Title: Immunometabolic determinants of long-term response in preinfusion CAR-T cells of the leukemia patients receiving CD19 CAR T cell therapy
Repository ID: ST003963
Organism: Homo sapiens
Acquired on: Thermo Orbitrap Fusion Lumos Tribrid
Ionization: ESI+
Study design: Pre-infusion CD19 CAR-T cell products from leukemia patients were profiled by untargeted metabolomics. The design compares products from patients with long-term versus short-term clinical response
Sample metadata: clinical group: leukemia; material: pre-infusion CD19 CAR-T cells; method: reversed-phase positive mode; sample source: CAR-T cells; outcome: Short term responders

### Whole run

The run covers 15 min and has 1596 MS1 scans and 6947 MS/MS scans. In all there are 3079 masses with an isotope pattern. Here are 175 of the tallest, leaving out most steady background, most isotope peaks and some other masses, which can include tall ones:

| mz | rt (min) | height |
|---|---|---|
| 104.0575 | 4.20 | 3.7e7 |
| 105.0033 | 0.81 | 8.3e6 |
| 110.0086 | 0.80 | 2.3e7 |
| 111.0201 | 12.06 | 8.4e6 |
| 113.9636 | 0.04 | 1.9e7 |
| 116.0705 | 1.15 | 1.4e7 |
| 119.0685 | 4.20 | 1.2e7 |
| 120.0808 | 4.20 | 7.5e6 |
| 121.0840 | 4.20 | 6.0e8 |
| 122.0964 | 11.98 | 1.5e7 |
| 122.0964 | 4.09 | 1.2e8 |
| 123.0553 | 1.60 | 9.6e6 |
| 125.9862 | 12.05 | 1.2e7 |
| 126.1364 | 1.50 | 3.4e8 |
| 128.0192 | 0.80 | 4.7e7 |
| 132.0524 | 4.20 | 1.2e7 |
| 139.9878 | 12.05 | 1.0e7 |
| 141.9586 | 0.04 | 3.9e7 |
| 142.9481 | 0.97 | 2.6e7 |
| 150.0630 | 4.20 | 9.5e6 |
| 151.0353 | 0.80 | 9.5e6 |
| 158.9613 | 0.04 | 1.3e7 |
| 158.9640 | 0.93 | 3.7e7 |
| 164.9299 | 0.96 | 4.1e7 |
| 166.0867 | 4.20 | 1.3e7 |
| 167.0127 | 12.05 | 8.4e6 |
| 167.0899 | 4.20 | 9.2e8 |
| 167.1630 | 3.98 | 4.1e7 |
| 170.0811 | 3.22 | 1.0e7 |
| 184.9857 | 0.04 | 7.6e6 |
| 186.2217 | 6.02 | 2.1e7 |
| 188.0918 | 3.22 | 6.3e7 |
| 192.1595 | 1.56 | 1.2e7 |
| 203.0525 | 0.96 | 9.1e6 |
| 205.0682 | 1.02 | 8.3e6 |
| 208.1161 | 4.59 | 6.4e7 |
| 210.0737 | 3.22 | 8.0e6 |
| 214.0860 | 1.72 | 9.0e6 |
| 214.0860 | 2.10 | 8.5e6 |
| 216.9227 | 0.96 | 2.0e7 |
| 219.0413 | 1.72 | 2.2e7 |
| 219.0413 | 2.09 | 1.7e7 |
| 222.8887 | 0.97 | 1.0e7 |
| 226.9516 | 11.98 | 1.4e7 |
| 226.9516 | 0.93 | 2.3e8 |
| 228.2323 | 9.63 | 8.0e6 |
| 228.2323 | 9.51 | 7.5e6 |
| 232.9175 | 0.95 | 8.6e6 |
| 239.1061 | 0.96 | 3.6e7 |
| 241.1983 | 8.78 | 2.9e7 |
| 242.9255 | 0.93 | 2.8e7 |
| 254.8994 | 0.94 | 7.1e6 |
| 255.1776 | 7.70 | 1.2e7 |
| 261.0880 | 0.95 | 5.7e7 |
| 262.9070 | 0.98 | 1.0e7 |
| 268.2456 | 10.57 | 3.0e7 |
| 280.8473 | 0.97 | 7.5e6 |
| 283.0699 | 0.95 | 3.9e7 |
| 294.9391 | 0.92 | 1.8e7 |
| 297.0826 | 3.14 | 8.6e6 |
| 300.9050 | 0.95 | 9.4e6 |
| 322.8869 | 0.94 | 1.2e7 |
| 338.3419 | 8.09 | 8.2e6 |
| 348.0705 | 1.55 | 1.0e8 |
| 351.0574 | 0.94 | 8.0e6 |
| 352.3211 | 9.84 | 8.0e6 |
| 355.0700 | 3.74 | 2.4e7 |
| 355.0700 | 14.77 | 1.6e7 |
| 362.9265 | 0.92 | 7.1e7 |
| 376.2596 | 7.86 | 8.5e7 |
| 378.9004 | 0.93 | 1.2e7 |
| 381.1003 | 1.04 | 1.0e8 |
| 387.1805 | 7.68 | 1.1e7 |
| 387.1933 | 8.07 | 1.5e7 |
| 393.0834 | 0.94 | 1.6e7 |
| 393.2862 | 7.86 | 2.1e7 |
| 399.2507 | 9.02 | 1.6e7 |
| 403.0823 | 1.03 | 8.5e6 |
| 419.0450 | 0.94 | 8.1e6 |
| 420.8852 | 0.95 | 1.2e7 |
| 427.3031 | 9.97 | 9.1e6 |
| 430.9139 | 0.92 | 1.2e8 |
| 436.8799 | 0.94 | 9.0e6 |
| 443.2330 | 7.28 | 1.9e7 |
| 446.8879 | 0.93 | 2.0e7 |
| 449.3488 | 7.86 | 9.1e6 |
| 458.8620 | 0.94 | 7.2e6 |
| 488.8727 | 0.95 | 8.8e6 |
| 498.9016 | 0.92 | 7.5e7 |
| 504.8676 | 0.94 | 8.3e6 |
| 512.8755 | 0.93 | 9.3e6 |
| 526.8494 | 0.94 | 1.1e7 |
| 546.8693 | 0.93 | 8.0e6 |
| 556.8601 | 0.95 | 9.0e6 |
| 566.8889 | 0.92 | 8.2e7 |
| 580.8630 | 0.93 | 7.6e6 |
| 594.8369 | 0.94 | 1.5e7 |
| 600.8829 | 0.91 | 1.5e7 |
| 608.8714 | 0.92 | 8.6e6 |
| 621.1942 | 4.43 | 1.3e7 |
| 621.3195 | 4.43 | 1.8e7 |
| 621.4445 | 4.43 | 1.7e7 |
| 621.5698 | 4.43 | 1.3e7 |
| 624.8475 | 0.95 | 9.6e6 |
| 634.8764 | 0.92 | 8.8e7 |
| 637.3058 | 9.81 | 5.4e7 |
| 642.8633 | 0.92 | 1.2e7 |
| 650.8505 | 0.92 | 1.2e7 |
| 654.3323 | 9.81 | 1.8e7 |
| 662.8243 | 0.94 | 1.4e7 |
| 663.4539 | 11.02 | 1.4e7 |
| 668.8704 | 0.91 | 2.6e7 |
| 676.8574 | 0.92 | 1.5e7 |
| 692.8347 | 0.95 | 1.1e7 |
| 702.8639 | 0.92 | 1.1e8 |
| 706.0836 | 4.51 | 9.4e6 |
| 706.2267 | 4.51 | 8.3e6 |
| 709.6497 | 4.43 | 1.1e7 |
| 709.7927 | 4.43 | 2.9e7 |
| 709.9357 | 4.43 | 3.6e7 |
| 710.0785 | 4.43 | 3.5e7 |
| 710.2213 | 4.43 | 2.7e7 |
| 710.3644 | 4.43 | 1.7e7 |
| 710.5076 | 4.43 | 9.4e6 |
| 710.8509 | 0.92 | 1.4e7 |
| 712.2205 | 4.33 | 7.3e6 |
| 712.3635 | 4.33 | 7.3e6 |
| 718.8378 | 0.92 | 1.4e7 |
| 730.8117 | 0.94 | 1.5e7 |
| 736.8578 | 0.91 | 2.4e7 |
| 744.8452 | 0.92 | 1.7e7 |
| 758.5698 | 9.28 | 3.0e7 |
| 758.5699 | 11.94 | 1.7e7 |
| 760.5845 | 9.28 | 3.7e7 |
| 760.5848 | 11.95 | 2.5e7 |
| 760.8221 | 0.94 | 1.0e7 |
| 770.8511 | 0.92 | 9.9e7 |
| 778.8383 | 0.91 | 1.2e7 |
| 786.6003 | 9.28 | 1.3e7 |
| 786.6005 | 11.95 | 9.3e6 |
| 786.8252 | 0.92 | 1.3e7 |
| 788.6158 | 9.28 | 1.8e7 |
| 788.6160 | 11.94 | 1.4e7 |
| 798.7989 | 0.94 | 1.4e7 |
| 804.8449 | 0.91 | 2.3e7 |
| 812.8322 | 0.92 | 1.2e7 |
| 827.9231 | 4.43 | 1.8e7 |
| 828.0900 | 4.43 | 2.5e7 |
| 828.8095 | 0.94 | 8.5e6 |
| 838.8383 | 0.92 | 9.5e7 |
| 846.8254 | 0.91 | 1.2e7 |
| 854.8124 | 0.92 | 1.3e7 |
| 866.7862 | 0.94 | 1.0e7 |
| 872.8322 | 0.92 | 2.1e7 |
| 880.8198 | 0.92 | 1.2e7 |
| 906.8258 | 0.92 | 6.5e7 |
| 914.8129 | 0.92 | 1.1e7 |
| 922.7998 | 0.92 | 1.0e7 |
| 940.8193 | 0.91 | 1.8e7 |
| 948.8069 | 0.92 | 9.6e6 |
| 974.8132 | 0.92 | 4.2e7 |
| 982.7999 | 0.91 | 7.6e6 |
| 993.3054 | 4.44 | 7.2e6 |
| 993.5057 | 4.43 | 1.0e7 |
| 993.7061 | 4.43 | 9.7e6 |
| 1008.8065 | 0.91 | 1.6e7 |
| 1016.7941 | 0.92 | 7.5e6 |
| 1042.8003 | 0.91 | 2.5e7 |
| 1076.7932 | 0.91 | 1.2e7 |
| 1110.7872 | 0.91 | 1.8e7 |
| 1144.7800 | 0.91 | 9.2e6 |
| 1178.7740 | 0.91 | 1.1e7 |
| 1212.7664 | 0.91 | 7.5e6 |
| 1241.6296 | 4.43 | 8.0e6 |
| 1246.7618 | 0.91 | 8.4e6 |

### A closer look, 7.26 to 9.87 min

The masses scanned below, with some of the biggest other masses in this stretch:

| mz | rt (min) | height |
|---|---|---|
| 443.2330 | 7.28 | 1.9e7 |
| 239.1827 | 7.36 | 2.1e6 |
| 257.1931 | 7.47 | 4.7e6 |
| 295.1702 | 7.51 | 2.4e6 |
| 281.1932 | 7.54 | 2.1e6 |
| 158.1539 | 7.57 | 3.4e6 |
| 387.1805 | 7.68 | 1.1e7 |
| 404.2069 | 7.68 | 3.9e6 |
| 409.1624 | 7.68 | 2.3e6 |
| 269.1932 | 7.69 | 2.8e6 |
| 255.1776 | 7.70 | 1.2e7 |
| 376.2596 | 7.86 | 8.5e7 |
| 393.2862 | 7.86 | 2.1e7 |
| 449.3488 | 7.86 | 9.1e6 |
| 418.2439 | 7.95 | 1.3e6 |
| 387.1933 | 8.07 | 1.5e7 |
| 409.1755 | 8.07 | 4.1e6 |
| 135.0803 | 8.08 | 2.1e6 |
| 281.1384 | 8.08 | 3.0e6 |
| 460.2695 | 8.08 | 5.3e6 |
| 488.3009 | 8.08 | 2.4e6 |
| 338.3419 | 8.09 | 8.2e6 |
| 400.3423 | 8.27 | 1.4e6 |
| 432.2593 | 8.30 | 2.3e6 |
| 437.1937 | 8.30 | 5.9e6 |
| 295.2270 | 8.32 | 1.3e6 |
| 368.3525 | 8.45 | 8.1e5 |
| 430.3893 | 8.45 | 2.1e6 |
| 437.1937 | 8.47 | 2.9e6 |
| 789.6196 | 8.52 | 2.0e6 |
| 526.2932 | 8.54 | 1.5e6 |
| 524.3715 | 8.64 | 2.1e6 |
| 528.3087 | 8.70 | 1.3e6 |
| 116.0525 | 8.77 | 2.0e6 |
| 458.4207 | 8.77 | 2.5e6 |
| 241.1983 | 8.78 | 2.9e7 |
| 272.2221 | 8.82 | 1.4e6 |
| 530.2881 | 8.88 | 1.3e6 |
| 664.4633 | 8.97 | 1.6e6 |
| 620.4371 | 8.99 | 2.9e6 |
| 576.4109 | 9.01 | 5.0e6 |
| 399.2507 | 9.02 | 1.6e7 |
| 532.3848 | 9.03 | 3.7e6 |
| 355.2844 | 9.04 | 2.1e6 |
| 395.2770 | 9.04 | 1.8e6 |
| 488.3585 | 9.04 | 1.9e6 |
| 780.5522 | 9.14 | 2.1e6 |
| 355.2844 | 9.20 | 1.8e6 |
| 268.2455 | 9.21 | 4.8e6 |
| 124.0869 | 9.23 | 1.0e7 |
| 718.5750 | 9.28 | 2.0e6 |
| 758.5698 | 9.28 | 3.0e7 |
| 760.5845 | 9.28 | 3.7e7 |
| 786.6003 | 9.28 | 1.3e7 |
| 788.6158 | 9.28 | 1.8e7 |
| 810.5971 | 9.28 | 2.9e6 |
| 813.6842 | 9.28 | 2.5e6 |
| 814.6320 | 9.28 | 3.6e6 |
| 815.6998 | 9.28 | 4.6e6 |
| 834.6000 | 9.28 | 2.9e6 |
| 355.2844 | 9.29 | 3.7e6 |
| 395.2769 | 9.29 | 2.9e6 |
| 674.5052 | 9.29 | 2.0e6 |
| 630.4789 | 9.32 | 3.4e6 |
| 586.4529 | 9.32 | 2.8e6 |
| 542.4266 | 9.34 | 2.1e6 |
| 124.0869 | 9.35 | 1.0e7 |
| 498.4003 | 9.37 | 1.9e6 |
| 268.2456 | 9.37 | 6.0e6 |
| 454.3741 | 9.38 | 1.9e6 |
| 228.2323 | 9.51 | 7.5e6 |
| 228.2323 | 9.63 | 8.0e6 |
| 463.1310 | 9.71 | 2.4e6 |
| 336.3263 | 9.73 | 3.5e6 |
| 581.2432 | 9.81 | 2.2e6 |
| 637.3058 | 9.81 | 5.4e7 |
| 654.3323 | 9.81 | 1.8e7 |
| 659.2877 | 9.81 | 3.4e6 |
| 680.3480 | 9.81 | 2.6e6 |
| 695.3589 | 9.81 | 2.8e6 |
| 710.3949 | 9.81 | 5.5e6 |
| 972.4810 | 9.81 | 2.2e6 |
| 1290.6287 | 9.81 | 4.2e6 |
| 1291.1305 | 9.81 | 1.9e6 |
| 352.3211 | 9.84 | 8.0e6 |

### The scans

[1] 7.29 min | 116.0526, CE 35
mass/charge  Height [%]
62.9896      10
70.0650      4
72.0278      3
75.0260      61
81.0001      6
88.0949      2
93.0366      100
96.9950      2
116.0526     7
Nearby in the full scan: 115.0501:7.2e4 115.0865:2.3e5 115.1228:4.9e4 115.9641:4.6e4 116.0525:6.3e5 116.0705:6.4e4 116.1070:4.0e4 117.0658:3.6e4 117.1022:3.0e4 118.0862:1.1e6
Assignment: Probably not a sample metabolite as such: aluminium adduct ion, AlC3H9N2O+.

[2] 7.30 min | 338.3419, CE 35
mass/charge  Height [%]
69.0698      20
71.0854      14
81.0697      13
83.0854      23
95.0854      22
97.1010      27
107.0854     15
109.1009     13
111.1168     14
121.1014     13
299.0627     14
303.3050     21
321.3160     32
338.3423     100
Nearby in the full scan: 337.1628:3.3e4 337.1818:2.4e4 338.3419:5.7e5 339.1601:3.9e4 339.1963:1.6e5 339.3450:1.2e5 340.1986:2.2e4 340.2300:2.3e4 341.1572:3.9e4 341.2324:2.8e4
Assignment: Ion C22H44NO+, likely [M+H]+ of C22H43NO; structure open.
Peak formulas, by exact mass:
69.0698 C5H9+
71.0854 C5H11+
81.0697 C6H9+
83.0854 C6H11+
95.0854 C7H11+
97.1010 C7H13+
107.0854 C8H11+
109.1009 C8H13+
111.1168 C8H15+
121.1014 C9H13+
303.3050 C22H39+
321.3160 C22H41O+
338.3423 precursor

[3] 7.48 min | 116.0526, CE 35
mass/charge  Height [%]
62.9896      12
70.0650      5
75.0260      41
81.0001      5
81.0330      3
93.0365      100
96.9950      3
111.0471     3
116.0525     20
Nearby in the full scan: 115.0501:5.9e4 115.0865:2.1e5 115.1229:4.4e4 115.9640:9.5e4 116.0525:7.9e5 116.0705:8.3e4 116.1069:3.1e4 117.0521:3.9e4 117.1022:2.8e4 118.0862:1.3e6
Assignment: Probably not a sample metabolite as such: aluminium adduct ion, AlC3H9N2O+.

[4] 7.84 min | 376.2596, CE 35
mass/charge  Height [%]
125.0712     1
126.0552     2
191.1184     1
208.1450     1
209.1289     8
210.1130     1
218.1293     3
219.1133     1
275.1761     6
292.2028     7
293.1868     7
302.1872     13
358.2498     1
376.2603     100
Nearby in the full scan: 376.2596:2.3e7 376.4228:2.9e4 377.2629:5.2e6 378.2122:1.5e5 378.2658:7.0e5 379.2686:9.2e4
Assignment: Ion formula C21H34N3O3+; adduct and structure open.
Peak formulas, by exact mass:
125.0712 C6H9N2O+
126.0552 C6H8NO2+
208.1450 C11H18N3O+
209.1289 C11H17N2O2+
210.1130 C11H16NO3+
218.1293 C12H16N3O+
219.1133 C12H15N2O2+
275.1761 C16H23N2O2+
293.1868 C16H25N2O3+
358.2498 C21H32N3O2+
376.2603 precursor

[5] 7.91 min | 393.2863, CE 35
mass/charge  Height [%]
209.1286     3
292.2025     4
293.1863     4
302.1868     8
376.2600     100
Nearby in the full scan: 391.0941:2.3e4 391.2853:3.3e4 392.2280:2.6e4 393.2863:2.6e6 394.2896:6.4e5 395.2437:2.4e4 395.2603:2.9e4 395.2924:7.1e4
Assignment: [M+NH4]+ of C21H33N3O3; best candidate, uncertain: CC(C)(C)C(=O)Nc1cc(NC(=O)C(C)(C)C)cc(NC(=O)C(C)(C)C)c1.
Peak formulas, by exact mass:
292.2025 C16H26N3O2+
293.1863 C16H25N2O3+
376.2600 C21H34N3O3+
Candidates for C21H33N3O3 [M+NH4]+, with the chance of each:
CC(C)(C)C(=O)Nc1cc(NC(=O)C(C)(C)C)cc(NC(=O)C(C)(C)C)c1 (0.66)
N-[3,5-bis(2-methylbutanoylamino)phenyl]-2-methylbutanamide, CCC(C)C(=O)Nc1cc(NC(=O)C(C)CC)cc(NC(=O)C(C)CC)c1 (0.05)
not listed (0.29)

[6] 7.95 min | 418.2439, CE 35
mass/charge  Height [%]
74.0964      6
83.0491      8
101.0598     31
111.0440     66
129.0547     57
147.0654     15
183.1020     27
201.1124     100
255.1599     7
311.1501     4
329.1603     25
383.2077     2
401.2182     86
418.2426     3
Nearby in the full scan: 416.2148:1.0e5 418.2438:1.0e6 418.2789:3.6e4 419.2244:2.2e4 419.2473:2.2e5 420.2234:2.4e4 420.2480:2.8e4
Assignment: Ion formula C20H36NO8+; adduct and structure open.
Peak formulas, by exact mass:
83.0491 C5H7O+
101.0598 C5H9O2+
111.0440 C6H7O2+
129.0547 C6H9O3+
147.0654 C6H11O4+
183.1020 C10H15O3+
201.1124 C10H17O4+
255.1599 C14H23O4+
329.1603 C16H25O7+
401.2182 C20H33O8+
418.2426 precursor

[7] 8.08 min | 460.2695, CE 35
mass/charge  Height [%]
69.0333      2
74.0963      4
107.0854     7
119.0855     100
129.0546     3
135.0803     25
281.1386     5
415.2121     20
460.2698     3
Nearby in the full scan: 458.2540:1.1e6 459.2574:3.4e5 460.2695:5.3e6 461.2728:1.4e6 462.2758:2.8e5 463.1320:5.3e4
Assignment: The ion is best explained as C26H38NO6+.
Peak formulas, by exact mass:
107.0854 C8H11+
119.0855 C9H11+
135.0803 C9H11O+
281.1386 C15H21O5+
415.2121 C24H31O6+
460.2698 precursor

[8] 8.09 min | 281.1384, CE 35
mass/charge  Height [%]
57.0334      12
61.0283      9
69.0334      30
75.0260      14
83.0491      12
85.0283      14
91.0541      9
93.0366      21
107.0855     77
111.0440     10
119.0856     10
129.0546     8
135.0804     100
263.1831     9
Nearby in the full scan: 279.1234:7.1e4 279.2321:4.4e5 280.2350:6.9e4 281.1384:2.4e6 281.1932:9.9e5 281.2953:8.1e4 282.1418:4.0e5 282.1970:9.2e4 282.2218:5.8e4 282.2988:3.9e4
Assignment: Ion formula C15H21O5+; adduct and structure open.
Peak formulas, by exact mass:
57.0334 C3H5O+
61.0283 C2H5O2+
69.0334 C4H5O+
83.0491 C5H7O+
85.0283 C4H5O2+
91.0541 C7H7+
107.0855 C8H11+
111.0440 C6H7O2+
119.0856 C9H11+
129.0546 C6H9O3+
135.0804 C9H11O+
Candidates for C15H22O6 [M+H-H2O]+, with the chance of each:
Cc1ccc(C2OC(CO)C(O)C(C(O)CO)O2)cc1C (0.27)
Cc1ccc(C2OCC(O)C(C(O)C(O)CO)O2)cc1C (0.09)
Cc1ccc(C2OCC(O)C(C(O)C(O)CO)O2)c(C)c1 (0.07)
not listed (0.57)

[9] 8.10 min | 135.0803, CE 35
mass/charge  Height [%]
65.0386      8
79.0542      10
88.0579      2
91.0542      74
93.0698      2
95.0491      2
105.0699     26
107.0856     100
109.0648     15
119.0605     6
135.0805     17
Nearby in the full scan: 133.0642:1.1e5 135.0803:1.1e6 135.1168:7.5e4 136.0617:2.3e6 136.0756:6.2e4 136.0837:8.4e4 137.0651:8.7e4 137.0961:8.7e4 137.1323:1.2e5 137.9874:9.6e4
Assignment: Elutes with scan 7, whose fragments include this mass, so it may be a piece broken off in the ion source. From this scan alone: Ion formula C9H11O+; adduct and structure open. Likely class: Benzene and substituted derivatives.
Peak formulas, by exact mass:
65.0386 C5H5+
79.0542 C6H7+
91.0542 C7H7+
105.0699 C8H9+
107.0856 C8H11+
109.0648 C7H9O+
135.0805 precursor

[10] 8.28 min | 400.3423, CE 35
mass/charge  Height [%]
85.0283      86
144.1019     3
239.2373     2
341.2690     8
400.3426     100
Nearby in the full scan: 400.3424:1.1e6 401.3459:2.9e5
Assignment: Ion formula C23H46NO4+; adduct and structure open.
Peak formulas, by exact mass:
85.0283 C4H5O2+
341.2690 C20H37O4+
400.3426 precursor

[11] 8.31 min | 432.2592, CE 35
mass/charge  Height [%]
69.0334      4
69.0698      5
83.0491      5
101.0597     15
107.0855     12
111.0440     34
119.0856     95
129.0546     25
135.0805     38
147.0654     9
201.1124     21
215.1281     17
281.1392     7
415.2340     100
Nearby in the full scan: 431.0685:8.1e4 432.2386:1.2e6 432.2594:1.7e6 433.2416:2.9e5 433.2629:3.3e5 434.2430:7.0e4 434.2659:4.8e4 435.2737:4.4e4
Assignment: Ion C21H38NO8+, likely [M+NH4]+ of C21H34O8; structure open.
Peak formulas, by exact mass:
69.0334 C4H5O+
69.0698 C5H9+
83.0491 C5H7O+
101.0597 C5H9O2+
107.0855 C8H11+
111.0440 C6H7O2+
119.0856 C9H11+
129.0546 C6H9O3+
135.0805 C9H11O+
147.0654 C6H11O4+
201.1124 C10H17O4+
215.1281 C11H19O4+

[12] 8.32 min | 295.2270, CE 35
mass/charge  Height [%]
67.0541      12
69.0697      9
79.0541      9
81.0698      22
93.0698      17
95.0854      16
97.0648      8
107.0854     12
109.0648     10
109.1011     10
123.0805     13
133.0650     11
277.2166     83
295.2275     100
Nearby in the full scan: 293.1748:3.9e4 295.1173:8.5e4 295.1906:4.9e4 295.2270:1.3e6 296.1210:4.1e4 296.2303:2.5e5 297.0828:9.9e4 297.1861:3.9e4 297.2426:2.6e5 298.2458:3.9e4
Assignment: Ion formula C18H31O3+; adduct and structure open.
Peak formulas, by exact mass:
67.0541 C5H7+
69.0697 C5H9+
79.0541 C6H7+
81.0698 C6H9+
93.0698 C7H9+
95.0854 C7H11+
97.0648 C6H9O+
107.0854 C8H11+
109.0648 C7H9O+
109.1011 C8H13+
123.0805 C8H11O+
133.0650 C9H9O+
277.2166 C18H29O2+
295.2275 precursor

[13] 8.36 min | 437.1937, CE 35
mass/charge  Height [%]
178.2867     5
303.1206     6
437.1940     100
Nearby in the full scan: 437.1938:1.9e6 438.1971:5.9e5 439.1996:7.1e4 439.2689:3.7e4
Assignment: Ion formula C24H30NaO6+; adduct and structure open. This scan alone may not settle the call.
Peak formulas, by exact mass:
303.1206 C15H20NaO5+
437.1940 precursor
Candidates for C24H30O6 [M+Na]+, with the chance of each:
Dimethyldibenzylidene sorbitol, Cc1ccc(C2OC3COC(c4ccc(C)c(C)c4)OC3C(C(O)CO)O2)cc1C (0.18)
CCc1ccc(C2OC3COC(c4ccc(CC)cc4)OC3C(C(O)CO)O2)cc1 (0.06)
Cc1ccc(C2OC3COC(c4ccc(C)cc4C)OC3C(C(O)CO)O2)c(C)c1 (0.06)
Cc1cccc(C2OC3COC(c4cccc(C)c4C)OC3C(C(O)CO)O2)c1C (0.03)
not listed (0.67)

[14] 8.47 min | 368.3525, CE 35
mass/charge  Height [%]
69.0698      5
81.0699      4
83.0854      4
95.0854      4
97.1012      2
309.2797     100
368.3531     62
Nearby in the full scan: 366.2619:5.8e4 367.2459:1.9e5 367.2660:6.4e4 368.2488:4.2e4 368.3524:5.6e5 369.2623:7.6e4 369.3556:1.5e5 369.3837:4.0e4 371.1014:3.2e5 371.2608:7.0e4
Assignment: Tentatively the lipid FA 18:1 ester of choline (C23H46NO2, [M]+).
Peak formulas, by exact mass:
69.0698 C5H9+
81.0699 C6H9+
83.0854 C6H11+
95.0854 C7H11+
309.2797 C20H37O2+
368.3531 precursor

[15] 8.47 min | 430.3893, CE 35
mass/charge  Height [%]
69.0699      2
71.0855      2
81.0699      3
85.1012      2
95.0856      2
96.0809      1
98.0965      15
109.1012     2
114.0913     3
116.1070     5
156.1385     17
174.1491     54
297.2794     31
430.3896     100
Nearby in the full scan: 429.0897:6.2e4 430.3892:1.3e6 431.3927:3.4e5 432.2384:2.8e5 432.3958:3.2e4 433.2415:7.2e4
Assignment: Ion C25H52NO4+, likely [M+H]+ of C25H51NO4; structure open.
Peak formulas, by exact mass:
71.0855 C5H11+
81.0699 C6H9+
85.1012 C6H13+
95.0856 C7H11+
98.0965 C6H12N+
114.0913 C6H12NO+
116.1070 C6H14NO+
156.1385 C9H18NO+
174.1491 C9H20NO2+
297.2794 C19H37O2+
430.3896 precursor
Candidates for C25H51NO4 [M+H]+, with the chance of each:
CCCCCCCCCCCCCCCC(=O)OC(C)CN(CC(C)O)CC(C)O (in silico) (0.19)
not listed (0.81)

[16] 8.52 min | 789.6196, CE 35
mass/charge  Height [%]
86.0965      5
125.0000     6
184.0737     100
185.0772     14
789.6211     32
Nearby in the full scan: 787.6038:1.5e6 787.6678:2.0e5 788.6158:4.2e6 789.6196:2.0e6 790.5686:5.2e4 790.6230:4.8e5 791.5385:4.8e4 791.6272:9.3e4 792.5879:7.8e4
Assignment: [M+H]+ of PC 36:1, C44H86NO8P. The selected precursor is its M+1 isotope peak.

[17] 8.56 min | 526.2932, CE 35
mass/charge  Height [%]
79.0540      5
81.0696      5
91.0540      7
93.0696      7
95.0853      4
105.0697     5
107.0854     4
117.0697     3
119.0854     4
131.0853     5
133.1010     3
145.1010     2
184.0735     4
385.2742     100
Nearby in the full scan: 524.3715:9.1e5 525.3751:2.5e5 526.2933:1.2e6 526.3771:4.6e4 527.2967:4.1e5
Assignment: Level 3: LPE 22:6 | C27H44NO7P | [M+H]+.
Peak formulas, by exact mass:
79.0540 C6H7+
81.0696 C6H9+
91.0540 C7H7+
93.0696 C7H9+
95.0853 C7H11+
105.0697 C8H9+
107.0854 C8H11+
131.0853 C10H11+
385.2742 C25H37O3+

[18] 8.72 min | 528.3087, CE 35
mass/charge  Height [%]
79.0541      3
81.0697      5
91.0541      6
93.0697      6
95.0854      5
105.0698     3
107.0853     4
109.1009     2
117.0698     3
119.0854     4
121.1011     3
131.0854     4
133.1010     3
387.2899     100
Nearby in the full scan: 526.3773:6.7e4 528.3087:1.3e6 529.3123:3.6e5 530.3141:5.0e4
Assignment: Lipid: LPE 22:5 (C27H46NO7P, [M+H]+). Double-bond position and branching are not determined.
Peak formulas, by exact mass:
81.0697 C6H9+
91.0541 C7H7+
93.0697 C7H9+
95.0854 C7H11+
131.0854 C10H11+
387.2899 C25H39O3+

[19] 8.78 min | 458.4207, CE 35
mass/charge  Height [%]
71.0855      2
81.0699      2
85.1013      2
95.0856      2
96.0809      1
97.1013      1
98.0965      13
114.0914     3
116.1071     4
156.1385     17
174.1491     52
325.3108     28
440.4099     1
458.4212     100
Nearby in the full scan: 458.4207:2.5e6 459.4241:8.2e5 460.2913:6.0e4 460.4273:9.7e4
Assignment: Ion formula C27H56NO4+; adduct and structure open.
Peak formulas, by exact mass:
71.0855 C5H11+
81.0699 C6H9+
98.0965 C6H12N+
114.0914 C6H12NO+
116.1071 C6H14NO+
156.1385 C9H18NO+
174.1491 C9H20NO2+
325.3108 C21H41O2+
458.4212 precursor

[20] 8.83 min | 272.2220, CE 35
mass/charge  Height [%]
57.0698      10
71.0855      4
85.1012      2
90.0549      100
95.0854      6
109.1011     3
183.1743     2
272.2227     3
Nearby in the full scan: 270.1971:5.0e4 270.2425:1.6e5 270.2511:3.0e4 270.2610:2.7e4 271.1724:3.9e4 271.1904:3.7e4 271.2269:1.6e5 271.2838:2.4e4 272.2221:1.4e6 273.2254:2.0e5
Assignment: Likely 2-(dodecanoylamino)propanoic acid, CCCCCCCCCCCC(=O)NC(C)C(=O)O or a close isomer (C15H29NO3, [M+H]+).
Peak formulas, by exact mass:
57.0698 C4H9+
71.0855 C5H11+
90.0549 C3H8NO2+
95.0854 C7H11+
272.2227 precursor
Candidates for C15H29NO3 [M+H]+, with the chance of each:
2-(dodecanoylamino)propanoic acid, CCCCCCCCCCCC(=O)NC(C)C(=O)O (0.40)
N-Dodecanoyl-N-methylglycine, CCCCCCCCCCCC(=O)N(C)CC(=O)O (0.17)
not listed (0.43)

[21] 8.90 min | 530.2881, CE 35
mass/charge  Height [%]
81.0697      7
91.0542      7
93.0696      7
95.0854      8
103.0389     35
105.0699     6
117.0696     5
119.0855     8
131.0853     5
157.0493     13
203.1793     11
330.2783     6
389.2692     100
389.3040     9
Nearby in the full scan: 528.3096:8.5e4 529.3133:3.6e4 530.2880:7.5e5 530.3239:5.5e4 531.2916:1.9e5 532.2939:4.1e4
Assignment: Ion formula C26H45NO8P+; adduct and structure open.
Peak formulas, by exact mass:
81.0697 C6H9+
91.0542 C7H7+
93.0696 C7H9+
95.0854 C7H11+
103.0389 C4H7O3+
105.0699 C8H9+
117.0696 C9H9+
119.0855 C9H11+
131.0853 C10H11+
157.0493 C7H9O4+
203.1793 C15H23+
330.2783 C22H36NO+
389.2692 C24H37O4+
389.3040 C25H41O3+

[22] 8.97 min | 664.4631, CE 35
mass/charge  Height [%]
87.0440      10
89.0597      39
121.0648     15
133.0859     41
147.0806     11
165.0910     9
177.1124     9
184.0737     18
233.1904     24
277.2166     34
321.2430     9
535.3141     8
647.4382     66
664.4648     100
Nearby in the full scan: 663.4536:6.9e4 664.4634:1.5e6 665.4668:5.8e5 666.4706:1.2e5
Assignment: [M+NH4]+ of C34H62O11; best candidate, uncertain: Oxtoxynol-10, CC(C)(C)CC(C)(C)c1ccc(OCCOCCOCCOCCOCCOCCOCCOCCOCCOCCO)cc1.
Peak formulas, by exact mass:
87.0440 C4H7O2+
89.0597 C4H9O2+
121.0648 C8H9O+
133.0859 C6H13O3+
147.0806 C10H11O+
165.0910 C10H13O2+
177.1124 C8H17O4+
233.1904 C16H25O+
277.2166 C18H29O2+
321.2430 C20H33O3+
647.4382 C34H63O11+
664.4648 precursor
Candidates for C34H62O11 [M+NH4]+, with the chance of each:
Oxtoxynol-10, CC(C)(C)CC(C)(C)c1ccc(OCCOCCOCCOCCOCCOCCOCCOCCOCCOCCO)cc1 (0.59)
CCCCCCCCc1ccc(OCCOCCOCCOCCOCCOCCOCCOCCOCCOCCO)cc1 (0.06)
CCCCCC(C)(C)c1ccc(OCCOCCOCCOCCOCCOCCOCCOCCOCCOCCO)cc1 (0.04)
CC(C)(C)c1ccc(OCCOCCOCCOCCOCCOCCOCCOCCOCCOCCO)c(C(C)(C)C)c1 (0.03)
not listed (0.28)

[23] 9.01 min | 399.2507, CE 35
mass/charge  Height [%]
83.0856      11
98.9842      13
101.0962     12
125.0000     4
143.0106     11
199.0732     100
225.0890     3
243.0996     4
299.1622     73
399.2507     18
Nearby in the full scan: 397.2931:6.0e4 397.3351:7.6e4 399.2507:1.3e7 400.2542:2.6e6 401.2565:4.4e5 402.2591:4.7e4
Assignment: Putatively Tri(butoxyethyl)phosphate (C18H39O7P, [M+H]+): CCCCOCCOP(=O)(OCCOCCCC)OCCOCCCC.
Peak formulas, by exact mass:
83.0856 C6H11+
98.9842 H4O4P+
101.0962 C6H13O+ (*CCOCCCC)
125.0000 C2H6O4P+
143.0106 C2H8O5P+
199.0732 C6H16O5P+
225.0890 C8H18O5P+
243.0996 C8H20O6P+
299.1622 C12H28O6P+ (*OP(=O)(OCCOCCCC)OCCOCCCC)
399.2507 precursor

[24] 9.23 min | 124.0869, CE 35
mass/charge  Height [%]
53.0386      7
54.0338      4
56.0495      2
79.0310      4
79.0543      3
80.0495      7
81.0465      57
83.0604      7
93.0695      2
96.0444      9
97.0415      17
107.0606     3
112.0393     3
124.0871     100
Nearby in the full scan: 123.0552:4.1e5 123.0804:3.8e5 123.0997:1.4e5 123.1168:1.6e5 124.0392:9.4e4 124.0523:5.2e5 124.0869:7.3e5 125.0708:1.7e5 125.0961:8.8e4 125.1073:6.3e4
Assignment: Ion C6H10N3+, likely [M+H]+ of C6H9N3; structure open.

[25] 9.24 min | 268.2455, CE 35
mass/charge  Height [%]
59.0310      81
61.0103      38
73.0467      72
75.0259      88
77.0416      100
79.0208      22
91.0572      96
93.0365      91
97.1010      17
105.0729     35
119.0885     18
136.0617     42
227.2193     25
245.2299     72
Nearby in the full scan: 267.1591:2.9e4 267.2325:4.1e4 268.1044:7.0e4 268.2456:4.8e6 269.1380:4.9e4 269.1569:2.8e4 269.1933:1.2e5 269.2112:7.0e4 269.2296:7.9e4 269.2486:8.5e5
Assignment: No confident match or formula.

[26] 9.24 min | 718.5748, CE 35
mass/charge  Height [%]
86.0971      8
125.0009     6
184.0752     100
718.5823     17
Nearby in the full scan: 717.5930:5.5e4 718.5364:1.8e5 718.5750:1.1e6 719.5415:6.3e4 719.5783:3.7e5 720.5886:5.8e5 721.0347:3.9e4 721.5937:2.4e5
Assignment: Ion C40H81NO7P+, likely [M+H]+ of C40H80NO7P; structure open.
Peak formulas, by exact mass:
86.0971 C5H12N+
184.0752 C12H10NO+
718.5823 precursor

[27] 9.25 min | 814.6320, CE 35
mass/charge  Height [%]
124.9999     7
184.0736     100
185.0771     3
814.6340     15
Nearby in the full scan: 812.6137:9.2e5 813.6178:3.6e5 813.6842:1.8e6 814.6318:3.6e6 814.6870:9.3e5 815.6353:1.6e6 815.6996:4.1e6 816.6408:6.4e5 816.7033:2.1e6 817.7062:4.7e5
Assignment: Ion C46H89NO8P+, likely [M+H]+ of C46H88NO8P; structure open.
Peak formulas, by exact mass:
124.9999 C2H6O4P+
184.0736 C5H15NO4P+
814.6340 precursor

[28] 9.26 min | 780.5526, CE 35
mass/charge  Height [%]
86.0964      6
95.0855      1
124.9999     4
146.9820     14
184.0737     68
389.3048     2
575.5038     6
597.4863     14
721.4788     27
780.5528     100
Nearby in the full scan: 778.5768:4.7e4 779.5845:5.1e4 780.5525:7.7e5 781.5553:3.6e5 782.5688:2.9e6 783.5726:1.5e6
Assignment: Ion formula C42H80NNaO8P+; adduct and structure open.
Peak formulas, by exact mass:
86.0964 C5H12N+
146.9820 C2H5NaO4P+
575.5038 C37H67O4+
721.4788 C39H71NaO8P+
780.5528 precursor

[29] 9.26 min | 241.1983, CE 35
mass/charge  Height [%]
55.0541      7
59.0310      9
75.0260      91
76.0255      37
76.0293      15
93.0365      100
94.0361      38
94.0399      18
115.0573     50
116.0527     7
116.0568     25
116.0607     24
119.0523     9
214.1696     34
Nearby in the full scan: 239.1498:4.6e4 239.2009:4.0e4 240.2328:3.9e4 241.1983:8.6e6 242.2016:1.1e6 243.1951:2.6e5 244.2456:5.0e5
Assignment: Fragments with one fitting formula: 55.0541 C4H7+.

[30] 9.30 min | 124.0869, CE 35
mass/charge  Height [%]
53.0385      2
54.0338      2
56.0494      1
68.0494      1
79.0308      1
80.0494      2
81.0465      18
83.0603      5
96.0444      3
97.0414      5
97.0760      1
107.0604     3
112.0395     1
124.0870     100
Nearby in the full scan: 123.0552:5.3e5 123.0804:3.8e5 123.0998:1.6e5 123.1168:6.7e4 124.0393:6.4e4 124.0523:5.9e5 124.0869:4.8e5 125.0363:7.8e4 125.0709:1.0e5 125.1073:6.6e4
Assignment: Ion C6H10N3+, likely [M+H]+ of C6H9N3; structure open. The spectrum may be mixed.

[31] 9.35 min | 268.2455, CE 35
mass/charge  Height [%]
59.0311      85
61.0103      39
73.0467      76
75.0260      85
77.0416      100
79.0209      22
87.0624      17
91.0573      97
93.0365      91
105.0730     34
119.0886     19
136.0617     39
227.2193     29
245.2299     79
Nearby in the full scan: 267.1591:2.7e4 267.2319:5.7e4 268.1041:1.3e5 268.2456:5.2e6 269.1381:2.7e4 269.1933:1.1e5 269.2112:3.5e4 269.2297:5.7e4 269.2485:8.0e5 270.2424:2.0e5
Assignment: Unknown.

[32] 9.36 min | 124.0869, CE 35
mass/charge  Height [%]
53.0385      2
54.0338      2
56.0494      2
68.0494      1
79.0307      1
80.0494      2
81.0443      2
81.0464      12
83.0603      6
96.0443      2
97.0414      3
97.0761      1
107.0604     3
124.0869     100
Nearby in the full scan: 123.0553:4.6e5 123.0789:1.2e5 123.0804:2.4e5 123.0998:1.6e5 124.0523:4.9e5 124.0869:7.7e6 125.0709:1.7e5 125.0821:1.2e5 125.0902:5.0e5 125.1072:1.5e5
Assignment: Ion formula C6H10N3+; adduct and structure open.
Peak formulas, by exact mass:
53.0385 C4H5+
54.0338 C3H4N+
56.0494 C3H6N+
68.0494 C4H6N+
80.0494 C5H6N+
81.0443 C4H5N2+
83.0603 C4H7N2+
97.0761 C5H9N2+
107.0604 C6H7N2+
124.0869 precursor

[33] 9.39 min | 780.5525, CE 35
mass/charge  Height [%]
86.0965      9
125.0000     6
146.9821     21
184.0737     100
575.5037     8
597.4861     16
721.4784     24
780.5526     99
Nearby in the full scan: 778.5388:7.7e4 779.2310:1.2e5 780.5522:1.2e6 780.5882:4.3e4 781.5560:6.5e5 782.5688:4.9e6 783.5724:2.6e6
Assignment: Ion formula probably C42H80NNaO8P+.
Peak formulas, by exact mass:
86.0965 C5H12N+
146.9821 C2H5NaO4P+
575.5037 C37H67O4+
721.4784 C39H71NaO8P+
780.5526 precursor

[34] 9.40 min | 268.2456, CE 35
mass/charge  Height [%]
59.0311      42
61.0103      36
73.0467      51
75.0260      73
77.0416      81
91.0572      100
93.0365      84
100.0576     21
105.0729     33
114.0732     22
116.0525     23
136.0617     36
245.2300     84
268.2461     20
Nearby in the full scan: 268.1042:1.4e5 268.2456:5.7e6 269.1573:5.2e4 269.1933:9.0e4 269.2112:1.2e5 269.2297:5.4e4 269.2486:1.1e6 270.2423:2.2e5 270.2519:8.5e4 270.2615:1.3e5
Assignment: No annotation.

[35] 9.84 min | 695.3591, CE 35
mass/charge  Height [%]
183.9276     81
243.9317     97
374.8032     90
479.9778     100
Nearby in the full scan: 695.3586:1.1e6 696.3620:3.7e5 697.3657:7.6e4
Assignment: Ion formula probably C35H57N2O8P2+. Another ion of the same compound would help confirm this. Much of the strong signal is not assigned to this ion.

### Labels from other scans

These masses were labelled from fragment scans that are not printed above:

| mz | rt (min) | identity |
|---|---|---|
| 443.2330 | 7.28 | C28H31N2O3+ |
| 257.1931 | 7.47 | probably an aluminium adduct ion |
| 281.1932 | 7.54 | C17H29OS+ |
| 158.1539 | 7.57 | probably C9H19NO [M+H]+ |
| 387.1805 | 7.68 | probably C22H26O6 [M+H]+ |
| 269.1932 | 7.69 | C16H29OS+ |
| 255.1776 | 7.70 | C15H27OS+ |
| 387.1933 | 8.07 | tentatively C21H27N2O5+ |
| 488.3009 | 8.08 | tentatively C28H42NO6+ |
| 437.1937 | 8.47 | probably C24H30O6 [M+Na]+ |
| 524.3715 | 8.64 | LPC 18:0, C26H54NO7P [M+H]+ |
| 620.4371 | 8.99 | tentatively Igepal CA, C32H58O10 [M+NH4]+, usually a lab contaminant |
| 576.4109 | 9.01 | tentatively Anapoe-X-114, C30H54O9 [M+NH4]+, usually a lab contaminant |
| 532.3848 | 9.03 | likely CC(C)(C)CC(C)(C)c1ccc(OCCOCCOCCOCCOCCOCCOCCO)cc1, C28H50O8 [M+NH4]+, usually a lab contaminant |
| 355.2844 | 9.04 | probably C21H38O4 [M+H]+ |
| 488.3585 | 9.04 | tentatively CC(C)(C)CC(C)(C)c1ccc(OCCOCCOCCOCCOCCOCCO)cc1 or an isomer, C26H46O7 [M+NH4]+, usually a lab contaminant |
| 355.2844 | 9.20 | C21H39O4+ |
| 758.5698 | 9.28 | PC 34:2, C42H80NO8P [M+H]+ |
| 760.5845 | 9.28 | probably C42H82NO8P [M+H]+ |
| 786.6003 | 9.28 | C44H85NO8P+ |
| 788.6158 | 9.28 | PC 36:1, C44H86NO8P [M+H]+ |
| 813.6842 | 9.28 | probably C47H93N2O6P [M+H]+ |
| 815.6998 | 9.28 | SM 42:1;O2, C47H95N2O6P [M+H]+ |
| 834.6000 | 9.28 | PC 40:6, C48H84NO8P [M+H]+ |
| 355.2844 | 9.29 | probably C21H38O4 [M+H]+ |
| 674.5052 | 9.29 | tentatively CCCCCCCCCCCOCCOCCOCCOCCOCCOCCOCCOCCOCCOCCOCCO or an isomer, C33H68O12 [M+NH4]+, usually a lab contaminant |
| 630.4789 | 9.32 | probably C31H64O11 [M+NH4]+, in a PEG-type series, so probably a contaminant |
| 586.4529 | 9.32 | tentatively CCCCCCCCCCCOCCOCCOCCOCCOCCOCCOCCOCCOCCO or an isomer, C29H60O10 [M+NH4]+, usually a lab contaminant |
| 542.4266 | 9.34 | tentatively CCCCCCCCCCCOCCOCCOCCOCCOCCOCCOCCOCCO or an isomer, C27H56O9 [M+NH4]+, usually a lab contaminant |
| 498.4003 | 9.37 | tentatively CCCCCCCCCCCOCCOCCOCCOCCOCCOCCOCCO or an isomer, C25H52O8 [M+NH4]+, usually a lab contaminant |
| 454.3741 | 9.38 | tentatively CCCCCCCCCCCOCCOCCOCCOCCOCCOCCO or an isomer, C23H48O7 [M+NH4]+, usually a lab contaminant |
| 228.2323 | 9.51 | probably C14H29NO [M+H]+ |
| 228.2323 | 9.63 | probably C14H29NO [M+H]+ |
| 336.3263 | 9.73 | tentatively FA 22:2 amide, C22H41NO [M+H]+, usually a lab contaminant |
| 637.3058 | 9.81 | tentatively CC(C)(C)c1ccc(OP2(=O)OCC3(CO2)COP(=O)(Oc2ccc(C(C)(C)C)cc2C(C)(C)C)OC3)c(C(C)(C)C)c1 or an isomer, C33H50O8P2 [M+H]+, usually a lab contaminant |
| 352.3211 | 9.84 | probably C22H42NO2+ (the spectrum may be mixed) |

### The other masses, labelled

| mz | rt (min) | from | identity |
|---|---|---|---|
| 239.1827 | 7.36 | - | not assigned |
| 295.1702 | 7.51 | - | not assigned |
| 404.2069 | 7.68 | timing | probably [M+NH4]+ of the molecule that gives 387.1805 (C22H26O6) |
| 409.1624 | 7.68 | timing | probably [M+Na]+ of the molecule that gives 387.1805 (C22H26O6) |
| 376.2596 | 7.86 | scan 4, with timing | probably [M+H]+ of the molecule that gives 393.2862 (C21H33N3O3), usually a lab contaminant |
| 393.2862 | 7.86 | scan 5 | tentatively CC(C)(C)C(=O)Nc1cc(NC(=O)C(C)(C)C)cc(NC(=O)C(C)(C)C)c1, C21H33N3O3 [M+NH4]+, usually a lab contaminant |
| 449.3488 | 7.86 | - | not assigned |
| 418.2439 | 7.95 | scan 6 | C20H36NO8+ |
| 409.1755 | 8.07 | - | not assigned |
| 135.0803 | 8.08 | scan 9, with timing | C9H11O+, probably an in-source fragment of the molecule that gives 460.2695 (C26H38NO6+) |
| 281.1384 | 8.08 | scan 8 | C15H21O5+ |
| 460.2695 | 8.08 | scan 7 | C26H38NO6+ |
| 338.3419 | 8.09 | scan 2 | probably C22H43NO [M+H]+ |
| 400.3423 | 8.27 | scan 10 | C23H46NO4+ |
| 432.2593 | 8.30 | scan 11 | probably C21H34O8 [M+NH4]+ |
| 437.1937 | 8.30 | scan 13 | probably C24H30NaO6+ |
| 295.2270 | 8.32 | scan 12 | C18H31O3+ |
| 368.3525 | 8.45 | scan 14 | tentatively FA 18:1 ester of choline, C23H46NO2 [M]+ |
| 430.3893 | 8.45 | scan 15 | probably C25H51NO4 [M+H]+ |
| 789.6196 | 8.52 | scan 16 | perhaps an isotope peak of C44H87NO8P+ |
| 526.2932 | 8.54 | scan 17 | LPE 22:6, C27H44NO7P [M+H]+ |
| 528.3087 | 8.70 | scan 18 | LPE 22:5, C27H46NO7P [M+H]+ |
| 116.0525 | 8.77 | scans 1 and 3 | probably an aluminium adduct ion |
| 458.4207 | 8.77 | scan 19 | C27H56NO4+ |
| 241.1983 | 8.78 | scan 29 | not assigned |
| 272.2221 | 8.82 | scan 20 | likely 2-(dodecanoylamino)propanoic acid or an isomer, C15H29NO3 [M+H]+ |
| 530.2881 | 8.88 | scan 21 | C26H45NO8P+ |
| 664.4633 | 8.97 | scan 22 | tentatively Oxtoxynol-10, C34H62O11 [M+NH4]+, usually a lab contaminant |
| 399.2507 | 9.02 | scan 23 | putatively Tri(butoxyethyl)phosphate, C18H39O7P [M+H]+, usually a lab contaminant |
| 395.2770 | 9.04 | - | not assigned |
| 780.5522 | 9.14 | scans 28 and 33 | C42H80NNaO8P+ |
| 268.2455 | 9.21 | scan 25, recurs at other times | not assigned (perhaps background, or a peak's tail) |
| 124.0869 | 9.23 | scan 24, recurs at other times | probably C6H9N3 [M+H]+ (perhaps background, or a peak's tail) |
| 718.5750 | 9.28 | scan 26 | probably C40H80NO7P [M+H]+ |
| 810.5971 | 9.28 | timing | probably [M+Na]+ of the molecule that gives 788.6158 (PC 36:1) |
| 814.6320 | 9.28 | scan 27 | probably C46H88NO8P [M+H]+ |
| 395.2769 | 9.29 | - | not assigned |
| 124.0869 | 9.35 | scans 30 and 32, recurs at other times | probably C6H9N3 [M+H]+ (the spectrum may be mixed) (perhaps background, or a peak's tail) |
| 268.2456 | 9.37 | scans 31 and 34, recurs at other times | not assigned (perhaps background, or a peak's tail) |
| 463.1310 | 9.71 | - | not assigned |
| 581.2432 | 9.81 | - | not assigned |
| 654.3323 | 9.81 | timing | probably [M+NH4]+ of the molecule that gives 637.3058 (C33H50O8P2), usually a lab contaminant |
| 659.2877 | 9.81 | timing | probably [M+Na]+ of the molecule that gives 637.3058 (C33H50O8P2), usually a lab contaminant |
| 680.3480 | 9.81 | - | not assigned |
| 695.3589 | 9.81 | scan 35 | tentatively C35H57N2O8P2+ (the spectrum may be mixed) |
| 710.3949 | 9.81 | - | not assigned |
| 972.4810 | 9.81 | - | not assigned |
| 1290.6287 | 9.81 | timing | probably [2M+NH4]+ of the molecule that gives 637.3058 (C33H50O8P2), usually a lab contaminant |
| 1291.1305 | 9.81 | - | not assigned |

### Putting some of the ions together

- At 7.68 min, 3 masses probably come from one molecule, C22H26O6: 387.1805 [M+H]+, 409.1624 [M+Na]+ and 404.2069 [M+NH4]+.
- At 7.86 min, 2 masses probably come from one molecule, tentatively CC(C)(C)C(=O)Nc1cc(NC(=O)C(C)(C)C)cc(NC(=O)C(C)(C)C)c1 (C21H33N3O3), usually a lab contaminant: 393.2862 [M+NH4]+ and 376.2596 [M+H]+.
- At 9.28 min, 2 masses probably come from one molecule, PC 36:1 (C44H86NO8P): 788.6158 [M+H]+ and 810.5971 [M+Na]+.
- At 9.81 min, 4 masses probably come from one molecule, tentatively CC(C)(C)c1ccc(OP2(=O)OCC3(CO2)COP(=O)(Oc2ccc(C(C)(C)C)cc2C(C)(C)C)OC3)c(C(C)(C)C)c1 or an isomer (C33H50O8P2), usually a lab contaminant: 637.3058 [M+H]+, 659.2877 [M+Na]+, 654.3323 [M+NH4]+ and 1290.6287 [2M+NH4]+.